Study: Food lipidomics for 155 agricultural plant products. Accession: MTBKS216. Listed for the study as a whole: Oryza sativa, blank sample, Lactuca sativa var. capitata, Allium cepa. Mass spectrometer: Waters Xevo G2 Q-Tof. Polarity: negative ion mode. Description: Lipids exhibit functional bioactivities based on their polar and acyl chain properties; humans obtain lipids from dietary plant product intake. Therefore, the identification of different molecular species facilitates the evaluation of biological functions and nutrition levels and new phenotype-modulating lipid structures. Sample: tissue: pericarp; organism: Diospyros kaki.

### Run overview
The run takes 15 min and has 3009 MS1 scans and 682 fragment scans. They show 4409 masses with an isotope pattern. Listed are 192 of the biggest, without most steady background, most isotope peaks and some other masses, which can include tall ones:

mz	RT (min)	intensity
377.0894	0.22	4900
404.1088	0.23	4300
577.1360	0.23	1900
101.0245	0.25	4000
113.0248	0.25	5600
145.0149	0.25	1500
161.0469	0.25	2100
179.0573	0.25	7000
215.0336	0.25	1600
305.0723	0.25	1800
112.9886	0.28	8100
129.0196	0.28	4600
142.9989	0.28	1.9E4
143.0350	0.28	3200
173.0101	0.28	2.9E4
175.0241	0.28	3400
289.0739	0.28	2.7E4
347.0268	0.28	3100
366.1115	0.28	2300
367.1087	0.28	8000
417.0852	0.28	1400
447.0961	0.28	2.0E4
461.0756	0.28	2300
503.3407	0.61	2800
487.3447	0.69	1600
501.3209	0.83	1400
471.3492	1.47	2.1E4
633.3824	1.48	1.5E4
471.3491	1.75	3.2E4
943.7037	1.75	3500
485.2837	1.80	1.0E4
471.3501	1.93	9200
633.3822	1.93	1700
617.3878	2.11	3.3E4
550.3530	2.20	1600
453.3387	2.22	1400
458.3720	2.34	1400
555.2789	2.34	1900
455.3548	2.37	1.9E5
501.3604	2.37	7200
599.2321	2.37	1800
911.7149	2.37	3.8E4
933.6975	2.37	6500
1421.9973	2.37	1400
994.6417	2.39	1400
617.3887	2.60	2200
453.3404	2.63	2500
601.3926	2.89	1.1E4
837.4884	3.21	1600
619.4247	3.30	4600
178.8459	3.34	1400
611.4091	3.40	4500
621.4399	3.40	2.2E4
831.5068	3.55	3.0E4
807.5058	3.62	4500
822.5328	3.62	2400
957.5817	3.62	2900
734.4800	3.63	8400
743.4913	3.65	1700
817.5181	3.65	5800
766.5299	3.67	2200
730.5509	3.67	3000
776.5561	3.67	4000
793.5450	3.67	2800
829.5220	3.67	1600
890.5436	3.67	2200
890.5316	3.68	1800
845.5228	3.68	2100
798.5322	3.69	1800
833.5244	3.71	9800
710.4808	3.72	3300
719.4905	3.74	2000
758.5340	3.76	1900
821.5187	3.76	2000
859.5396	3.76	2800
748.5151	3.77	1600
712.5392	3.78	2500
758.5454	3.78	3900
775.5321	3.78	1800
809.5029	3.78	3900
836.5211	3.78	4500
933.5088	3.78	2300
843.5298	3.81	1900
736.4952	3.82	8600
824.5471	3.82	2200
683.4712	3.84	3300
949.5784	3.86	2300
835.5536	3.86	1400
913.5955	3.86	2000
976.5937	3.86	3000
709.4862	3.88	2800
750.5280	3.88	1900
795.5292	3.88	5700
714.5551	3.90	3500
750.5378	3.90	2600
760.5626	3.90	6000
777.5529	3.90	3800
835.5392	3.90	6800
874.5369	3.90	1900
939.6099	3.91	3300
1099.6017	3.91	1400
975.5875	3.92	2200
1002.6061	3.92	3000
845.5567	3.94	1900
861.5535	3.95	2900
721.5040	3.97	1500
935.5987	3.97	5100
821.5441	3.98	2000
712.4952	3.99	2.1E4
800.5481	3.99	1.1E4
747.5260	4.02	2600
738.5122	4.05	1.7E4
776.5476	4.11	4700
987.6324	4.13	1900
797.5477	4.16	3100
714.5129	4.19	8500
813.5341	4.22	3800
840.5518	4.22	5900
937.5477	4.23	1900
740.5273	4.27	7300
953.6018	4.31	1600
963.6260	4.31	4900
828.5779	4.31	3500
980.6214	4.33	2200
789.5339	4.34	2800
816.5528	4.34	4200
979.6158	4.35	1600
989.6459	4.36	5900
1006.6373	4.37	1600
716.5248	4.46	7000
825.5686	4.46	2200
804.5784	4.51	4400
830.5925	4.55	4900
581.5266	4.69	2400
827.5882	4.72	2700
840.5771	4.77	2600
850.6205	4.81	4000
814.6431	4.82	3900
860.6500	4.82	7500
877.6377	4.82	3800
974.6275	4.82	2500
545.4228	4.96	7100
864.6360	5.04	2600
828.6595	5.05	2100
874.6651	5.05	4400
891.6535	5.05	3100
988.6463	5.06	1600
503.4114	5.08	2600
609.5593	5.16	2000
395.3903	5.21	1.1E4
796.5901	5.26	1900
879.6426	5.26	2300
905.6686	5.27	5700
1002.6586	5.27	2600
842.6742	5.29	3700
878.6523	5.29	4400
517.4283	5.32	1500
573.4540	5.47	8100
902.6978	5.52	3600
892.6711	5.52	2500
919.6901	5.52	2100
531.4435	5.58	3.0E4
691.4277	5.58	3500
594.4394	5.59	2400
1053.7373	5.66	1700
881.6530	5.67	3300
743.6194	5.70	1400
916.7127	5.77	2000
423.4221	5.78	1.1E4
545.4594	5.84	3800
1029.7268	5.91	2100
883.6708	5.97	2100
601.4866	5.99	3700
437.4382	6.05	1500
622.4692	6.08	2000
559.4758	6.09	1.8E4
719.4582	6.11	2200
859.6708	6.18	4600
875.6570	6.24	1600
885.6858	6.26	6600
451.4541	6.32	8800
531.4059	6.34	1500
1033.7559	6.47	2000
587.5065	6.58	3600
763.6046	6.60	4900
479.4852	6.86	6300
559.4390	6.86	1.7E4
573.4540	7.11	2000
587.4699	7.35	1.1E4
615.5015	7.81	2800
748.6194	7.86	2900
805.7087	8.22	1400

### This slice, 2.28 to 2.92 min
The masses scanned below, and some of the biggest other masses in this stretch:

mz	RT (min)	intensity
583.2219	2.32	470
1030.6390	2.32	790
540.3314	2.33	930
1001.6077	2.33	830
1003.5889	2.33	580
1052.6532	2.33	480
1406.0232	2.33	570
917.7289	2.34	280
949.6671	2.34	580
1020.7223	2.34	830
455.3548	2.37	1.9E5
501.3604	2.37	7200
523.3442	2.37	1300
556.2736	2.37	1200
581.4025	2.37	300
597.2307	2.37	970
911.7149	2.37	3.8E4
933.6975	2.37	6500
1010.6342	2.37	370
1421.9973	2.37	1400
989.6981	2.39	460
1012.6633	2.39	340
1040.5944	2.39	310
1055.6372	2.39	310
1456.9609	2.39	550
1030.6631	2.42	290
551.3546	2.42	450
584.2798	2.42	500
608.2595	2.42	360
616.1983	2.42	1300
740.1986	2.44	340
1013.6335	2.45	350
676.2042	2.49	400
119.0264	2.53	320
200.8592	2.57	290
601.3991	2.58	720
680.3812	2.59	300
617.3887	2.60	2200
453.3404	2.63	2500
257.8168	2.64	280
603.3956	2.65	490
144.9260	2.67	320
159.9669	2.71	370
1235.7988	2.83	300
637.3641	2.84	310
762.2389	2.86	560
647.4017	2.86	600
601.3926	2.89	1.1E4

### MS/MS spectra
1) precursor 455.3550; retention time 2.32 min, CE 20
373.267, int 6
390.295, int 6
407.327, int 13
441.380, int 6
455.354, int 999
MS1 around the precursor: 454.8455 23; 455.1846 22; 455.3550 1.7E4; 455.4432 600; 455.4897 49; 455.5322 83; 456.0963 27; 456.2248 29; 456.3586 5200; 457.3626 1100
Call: Composition C30H47O3-; not identified further. This scan alone may not settle the call.

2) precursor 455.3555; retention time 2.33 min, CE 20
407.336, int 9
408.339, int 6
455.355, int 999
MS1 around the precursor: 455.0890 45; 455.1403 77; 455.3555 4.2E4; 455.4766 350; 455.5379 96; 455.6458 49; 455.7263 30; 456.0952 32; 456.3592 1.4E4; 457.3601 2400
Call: Tentatively Oleanolic acid, CC1(C)CCC2(C(=O)O)CCC3(C)C(=CCC4C5(C)CCC(O)C(C)(C)C5CCC43C)C2C1 (C30H48O3, [M-H]-). Likely class: Prenol lipids.
Chance of each structure for C30H48O3 [M-H]-:
- Oleanolic acid, CC1(C)CCC2(C(=O)O)CCC3(C)C(=CCC4C5(C)CCC(O)C(C)(C)C5CCC43C)C2C1 (51%)
- Ursolic acid, CC1CCC2(C(=O)O)CCC3(C)C(=CCC4C5(C)CCC(O)C(C)(C)C5CCC43C)C2C1C (22%)
- Maprounic acid, CC1(C)CCC2(C(=O)O)CC=C3C(C)(CCC4C3(C)CCC3C(C)(C)C(O)CCC43C)C2C1 (7%)
- CC1CCC2(C(=O)O)CCC3(C)C(=CCC4C5(C)CC(O)CC(C)(C)C5CCC43C)C2C1C (4%)
- something else (16%)
Assigned peaks:
- 407.336 C29H43O- (CH4O2 lost)
- 455.355 precursor

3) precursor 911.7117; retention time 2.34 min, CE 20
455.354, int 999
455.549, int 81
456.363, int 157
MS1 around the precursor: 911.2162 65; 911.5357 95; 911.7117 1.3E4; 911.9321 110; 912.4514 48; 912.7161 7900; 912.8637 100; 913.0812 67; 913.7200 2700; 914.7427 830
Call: Elutes with scan 2, and together they fit one molecule, C30H48O3, as [M-H]- there and [2M-H]- here. The ion is then C60H95O6-.
Assigned peaks:
- 455.354 C30H47O3-

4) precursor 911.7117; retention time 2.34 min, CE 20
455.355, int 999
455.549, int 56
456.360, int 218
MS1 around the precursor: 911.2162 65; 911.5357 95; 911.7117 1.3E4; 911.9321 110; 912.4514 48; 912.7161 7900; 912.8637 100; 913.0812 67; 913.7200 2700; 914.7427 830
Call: Appears at about the same time as scan 2, and the two masses fit one molecule, C30H48O3, as [M-H]- there and [2M-H]- here. That would make the ion C60H95O6-.
Assigned peaks:
- 455.355 C30H47O3-

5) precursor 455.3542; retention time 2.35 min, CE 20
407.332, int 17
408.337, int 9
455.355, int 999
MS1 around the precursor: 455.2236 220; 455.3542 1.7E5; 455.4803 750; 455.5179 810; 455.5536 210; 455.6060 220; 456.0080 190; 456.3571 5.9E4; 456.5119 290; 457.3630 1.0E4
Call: Tentatively Oleanolic acid, CC1(C)CCC2(C(=O)O)CCC3(C)C(=CCC4C5(C)CCC(O)C(C)(C)C5CCC43C)C2C1 (C30H48O3, [M-H]-). Likely class: Prenol lipids.
Chance of each structure for C30H48O3 [M-H]-:
- Oleanolic acid, CC1(C)CCC2(C(=O)O)CCC3(C)C(=CCC4C5(C)CCC(O)C(C)(C)C5CCC43C)C2C1 (51%)
- Ursolic acid, CC1CCC2(C(=O)O)CCC3(C)C(=CCC4C5(C)CCC(O)C(C)(C)C5CCC43C)C2C1C (22%)
- Maprounic acid, CC1(C)CCC2(C(=O)O)CC=C3C(C)(CCC4C3(C)CCC3C(C)(C)C(O)CCC43C)C2C1 (7%)
- CC1CCC2(C(=O)O)CCC3(C)C(=CCC4C5(C)CC(O)CC(C)(C)C5CCC43C)C2C1C (4%)
- something else (16%)
Assigned peaks:
- 407.332 C29H43O- (CH4O2 lost)
- 455.355 precursor

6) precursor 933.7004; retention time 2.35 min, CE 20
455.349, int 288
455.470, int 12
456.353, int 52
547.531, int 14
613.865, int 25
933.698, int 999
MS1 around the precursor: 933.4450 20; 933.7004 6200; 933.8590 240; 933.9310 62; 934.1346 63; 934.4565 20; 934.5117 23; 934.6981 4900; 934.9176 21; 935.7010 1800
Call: Comes out with scan 2, and together they fit one molecule, C30H48O3, as [M-H]- there and [2M+Na-2H]- here. That would make the ion C60H94NaO6-.
Assigned peaks:
- 547.531 C40H67-
- 933.698 precursor

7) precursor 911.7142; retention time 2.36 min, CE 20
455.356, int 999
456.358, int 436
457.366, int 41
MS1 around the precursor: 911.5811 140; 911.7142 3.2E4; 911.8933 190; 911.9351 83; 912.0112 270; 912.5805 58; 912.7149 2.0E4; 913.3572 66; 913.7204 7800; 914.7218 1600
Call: Comes out with scan 2, and together they fit one molecule, C30H48O3, as [M-H]- there and [2M-H]- here. The ion is then C60H95O6-.
Assigned peaks:
- 455.356 C30H47O3-
- 457.366 C30H49O3-

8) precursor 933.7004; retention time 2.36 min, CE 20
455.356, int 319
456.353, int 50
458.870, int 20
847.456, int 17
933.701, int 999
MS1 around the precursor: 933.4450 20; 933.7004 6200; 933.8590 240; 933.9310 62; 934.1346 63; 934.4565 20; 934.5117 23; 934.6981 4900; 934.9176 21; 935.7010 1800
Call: Elutes with scan 2, and the two masses fit one molecule, C30H48O3, as [M-H]- there and [2M+Na-2H]- here. That would make the ion C60H94NaO6-.

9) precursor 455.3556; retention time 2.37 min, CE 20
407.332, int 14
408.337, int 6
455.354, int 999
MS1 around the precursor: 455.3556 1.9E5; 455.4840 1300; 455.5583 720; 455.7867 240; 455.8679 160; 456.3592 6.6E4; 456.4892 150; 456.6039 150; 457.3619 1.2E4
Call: Tentatively Oleanolic acid, CC1(C)CCC2(C(=O)O)CCC3(C)C(=CCC4C5(C)CCC(O)C(C)(C)C5CCC43C)C2C1 (C30H48O3, [M-H]-). Likely class: Prenol lipids.
Chance of each structure for C30H48O3 [M-H]-:
- Oleanolic acid, CC1(C)CCC2(C(=O)O)CCC3(C)C(=CCC4C5(C)CCC(O)C(C)(C)C5CCC43C)C2C1 (51%)
- Ursolic acid, CC1CCC2(C(=O)O)CCC3(C)C(=CCC4C5(C)CCC(O)C(C)(C)C5CCC43C)C2C1C (22%)
- Maprounic acid, CC1(C)CCC2(C(=O)O)CC=C3C(C)(CCC4C3(C)CCC3C(C)(C)C(O)CCC43C)C2C1 (7%)
- CC1CCC2(C(=O)O)CCC3(C)C(=CCC4C5(C)CC(O)CC(C)(C)C5CCC43C)C2C1C (4%)
- something else (16%)
Assigned peaks:
- 407.332 C29H43O- (CH4O2 lost)
- 455.354 precursor

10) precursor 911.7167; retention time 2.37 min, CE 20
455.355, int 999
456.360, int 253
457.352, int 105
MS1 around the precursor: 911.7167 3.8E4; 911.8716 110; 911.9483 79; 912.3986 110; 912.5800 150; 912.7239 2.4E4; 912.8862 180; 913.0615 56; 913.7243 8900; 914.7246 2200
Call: Appears at about the same time as scan 2, and together they fit one molecule, C30H48O3, as [M-H]- there and [2M-H]- here. So this ion is probably C60H95O6-.
Assigned peaks:
- 455.355 C30H47O3-

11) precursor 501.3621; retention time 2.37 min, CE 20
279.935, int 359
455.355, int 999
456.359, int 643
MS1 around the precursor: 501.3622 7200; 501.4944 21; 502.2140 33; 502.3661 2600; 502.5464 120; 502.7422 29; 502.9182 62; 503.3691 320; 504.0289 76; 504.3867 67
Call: Appears at about the same time as scan 2, and together they fit one molecule, C30H48O3, as [M-H]- there and [M+HCOO]- here. That would make the ion C31H49O5-.
Assigned peaks:
- 455.355 C30H47O3- (CH2O2 lost)

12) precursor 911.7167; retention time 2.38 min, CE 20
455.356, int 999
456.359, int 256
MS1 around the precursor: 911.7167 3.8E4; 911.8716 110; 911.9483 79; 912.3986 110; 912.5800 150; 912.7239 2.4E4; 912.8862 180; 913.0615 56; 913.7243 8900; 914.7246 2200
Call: Elutes with scan 2, and the two masses fit one molecule, C30H48O3, as [M-H]- there and [2M-H]- here. That would make the ion C60H95O6-.
Assigned peaks:
- 455.356 C30H47O3-

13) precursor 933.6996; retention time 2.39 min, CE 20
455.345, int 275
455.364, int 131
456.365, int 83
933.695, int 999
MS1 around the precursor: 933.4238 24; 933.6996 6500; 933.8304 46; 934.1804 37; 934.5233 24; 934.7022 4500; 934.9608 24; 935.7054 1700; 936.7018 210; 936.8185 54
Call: Appears at about the same time as scan 2, and the two masses fit one molecule, C30H48O3, as [M-H]- there and [2M+Na-2H]- here. The ion is then C60H94NaO6-.

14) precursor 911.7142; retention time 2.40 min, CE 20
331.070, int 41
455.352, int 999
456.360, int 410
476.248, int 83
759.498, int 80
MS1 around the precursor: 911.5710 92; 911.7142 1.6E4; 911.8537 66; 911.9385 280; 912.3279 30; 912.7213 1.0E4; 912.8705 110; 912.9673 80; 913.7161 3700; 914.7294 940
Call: Elutes with scan 2, and together they fit one molecule, C30H48O3, as [M-H]- there and [2M-H]- here. The ion is then C60H95O6-.
Assigned peaks:
- 455.352 C30H47O3-

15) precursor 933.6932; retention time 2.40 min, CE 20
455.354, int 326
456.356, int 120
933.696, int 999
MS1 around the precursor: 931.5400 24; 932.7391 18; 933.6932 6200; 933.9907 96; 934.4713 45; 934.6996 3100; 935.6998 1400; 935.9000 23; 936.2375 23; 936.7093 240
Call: Comes out with scan 2, and the two masses fit one molecule, C30H48O3, as [M-H]- there and [2M+Na-2H]- here. That would make the ion C60H94NaO6-.

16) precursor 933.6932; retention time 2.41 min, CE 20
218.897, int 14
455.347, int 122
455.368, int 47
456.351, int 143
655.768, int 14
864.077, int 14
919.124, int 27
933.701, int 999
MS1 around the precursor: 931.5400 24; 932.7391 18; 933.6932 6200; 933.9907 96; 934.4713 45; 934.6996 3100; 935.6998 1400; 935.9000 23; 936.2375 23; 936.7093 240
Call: Elutes with scan 2, and together they fit one molecule, C30H48O3, as [M-H]- there and [2M+Na-2H]- here. The ion is then C60H94NaO6-.
Assigned peaks:
- 455.347 C28H48NaO3-
- 933.701 precursor

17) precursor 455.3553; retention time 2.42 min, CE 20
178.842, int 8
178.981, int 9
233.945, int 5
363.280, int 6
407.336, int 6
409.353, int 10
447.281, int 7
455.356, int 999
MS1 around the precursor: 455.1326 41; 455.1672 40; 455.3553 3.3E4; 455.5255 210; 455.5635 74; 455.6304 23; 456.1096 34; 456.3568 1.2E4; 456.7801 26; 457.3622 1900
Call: Ion formula probably C30H47O3-. This ion alone may not settle the call.

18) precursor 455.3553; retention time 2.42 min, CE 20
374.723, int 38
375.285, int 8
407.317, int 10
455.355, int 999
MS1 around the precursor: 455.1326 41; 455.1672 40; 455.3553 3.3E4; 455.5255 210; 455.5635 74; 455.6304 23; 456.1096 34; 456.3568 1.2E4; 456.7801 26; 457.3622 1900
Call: Ion formula probably C30H47O3-. This scan alone may not settle the call.

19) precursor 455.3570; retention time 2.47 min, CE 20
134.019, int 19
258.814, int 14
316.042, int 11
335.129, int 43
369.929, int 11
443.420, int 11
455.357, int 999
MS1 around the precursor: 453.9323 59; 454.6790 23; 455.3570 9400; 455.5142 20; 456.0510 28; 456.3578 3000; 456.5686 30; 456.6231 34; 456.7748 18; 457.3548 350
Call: Ion formula probably C30H47O3-. This scan alone may not settle the call.

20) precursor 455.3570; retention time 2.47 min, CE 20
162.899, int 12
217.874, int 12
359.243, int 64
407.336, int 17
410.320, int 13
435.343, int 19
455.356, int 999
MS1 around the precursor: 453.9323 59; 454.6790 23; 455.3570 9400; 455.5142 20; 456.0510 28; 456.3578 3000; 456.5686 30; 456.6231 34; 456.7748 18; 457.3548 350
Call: Ion formula probably C30H47O3-. This scan alone may not settle the call.

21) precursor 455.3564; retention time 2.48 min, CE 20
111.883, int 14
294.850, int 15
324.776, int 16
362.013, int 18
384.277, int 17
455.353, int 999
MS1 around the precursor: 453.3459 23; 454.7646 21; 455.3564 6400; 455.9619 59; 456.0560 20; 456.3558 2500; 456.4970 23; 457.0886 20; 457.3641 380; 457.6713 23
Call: Ion formula probably C30H47O3-. This scan alone may not settle the call.

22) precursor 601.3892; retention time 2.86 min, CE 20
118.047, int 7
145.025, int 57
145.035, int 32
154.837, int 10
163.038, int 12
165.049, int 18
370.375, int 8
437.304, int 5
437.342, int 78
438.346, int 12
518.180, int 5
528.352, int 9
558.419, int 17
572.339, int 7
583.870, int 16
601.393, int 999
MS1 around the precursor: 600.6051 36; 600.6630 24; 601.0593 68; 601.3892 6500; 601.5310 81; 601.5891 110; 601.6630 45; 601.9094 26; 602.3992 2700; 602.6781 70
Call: Ion formula probably C39H53O5-. This scan alone may not settle the call.

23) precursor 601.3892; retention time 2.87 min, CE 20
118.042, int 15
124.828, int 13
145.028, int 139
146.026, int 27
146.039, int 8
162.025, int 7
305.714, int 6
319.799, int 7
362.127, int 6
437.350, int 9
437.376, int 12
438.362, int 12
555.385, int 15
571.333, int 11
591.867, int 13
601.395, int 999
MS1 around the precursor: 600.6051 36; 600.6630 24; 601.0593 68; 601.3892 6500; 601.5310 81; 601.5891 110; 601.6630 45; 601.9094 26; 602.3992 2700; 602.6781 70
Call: Ion formula probably C39H53O5-.
Assigned peaks:
- 145.028 C9H5O2-
- 437.376 C31H49O- (C8H4O4 lost)
- 555.385 C38H51O3- (CH2O2 lost)
- 601.395 precursor

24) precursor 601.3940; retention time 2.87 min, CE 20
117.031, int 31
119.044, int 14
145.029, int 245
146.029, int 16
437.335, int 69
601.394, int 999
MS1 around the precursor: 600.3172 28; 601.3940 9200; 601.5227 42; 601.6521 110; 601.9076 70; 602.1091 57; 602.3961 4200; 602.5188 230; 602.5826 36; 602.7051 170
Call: Ion formula probably C39H53O5-. This scan alone may not settle the call.
Assigned peaks:
- 145.029 C9H5O2-
- 601.394 precursor

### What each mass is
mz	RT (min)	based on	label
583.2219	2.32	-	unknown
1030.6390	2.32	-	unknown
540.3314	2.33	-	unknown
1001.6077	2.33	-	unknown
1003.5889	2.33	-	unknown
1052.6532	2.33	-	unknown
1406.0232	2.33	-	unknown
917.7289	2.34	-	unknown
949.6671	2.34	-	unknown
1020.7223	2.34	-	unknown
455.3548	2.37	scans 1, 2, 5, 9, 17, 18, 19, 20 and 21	tentatively Oleanolic acid, C30H48O3 [M-H]-
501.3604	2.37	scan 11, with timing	probably [M+HCOO]- of the molecule that gives 455.3548 (tentatively Oleanolic acid)
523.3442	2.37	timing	probably [M-H+HCOONa]- of the molecule that gives 455.3548 (tentatively Oleanolic acid)
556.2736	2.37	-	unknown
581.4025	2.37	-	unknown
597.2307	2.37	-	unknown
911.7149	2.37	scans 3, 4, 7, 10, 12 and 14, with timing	probably [2M-H]- of the molecule that gives 455.3548 (tentatively Oleanolic acid)
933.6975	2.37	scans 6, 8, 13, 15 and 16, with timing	probably [2M+Na-2H]- of the molecule that gives 455.3548 (tentatively Oleanolic acid)
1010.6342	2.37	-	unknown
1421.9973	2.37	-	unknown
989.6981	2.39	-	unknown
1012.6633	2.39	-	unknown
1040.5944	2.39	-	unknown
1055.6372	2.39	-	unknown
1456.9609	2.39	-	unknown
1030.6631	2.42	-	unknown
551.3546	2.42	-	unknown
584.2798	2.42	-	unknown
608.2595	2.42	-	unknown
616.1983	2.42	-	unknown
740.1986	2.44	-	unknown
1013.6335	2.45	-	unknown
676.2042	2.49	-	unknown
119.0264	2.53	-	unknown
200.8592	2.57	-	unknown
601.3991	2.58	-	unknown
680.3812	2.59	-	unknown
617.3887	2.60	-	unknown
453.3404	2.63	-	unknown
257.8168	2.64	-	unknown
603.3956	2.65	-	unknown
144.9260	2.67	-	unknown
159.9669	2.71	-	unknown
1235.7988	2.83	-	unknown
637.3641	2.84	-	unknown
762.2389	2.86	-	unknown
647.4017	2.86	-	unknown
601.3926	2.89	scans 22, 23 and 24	tentatively C39H53O5-

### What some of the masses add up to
- At 2.37 min, 5 masses probably come from one molecule, tentatively Oleanolic acid (C30H48O3): 455.3548 [M-H]-, 501.3604 [M+HCOO]-, 523.3442 [M-H+HCOONa]-, 911.7149 [2M-H]- and 933.6975 [2M+Na-2H]-.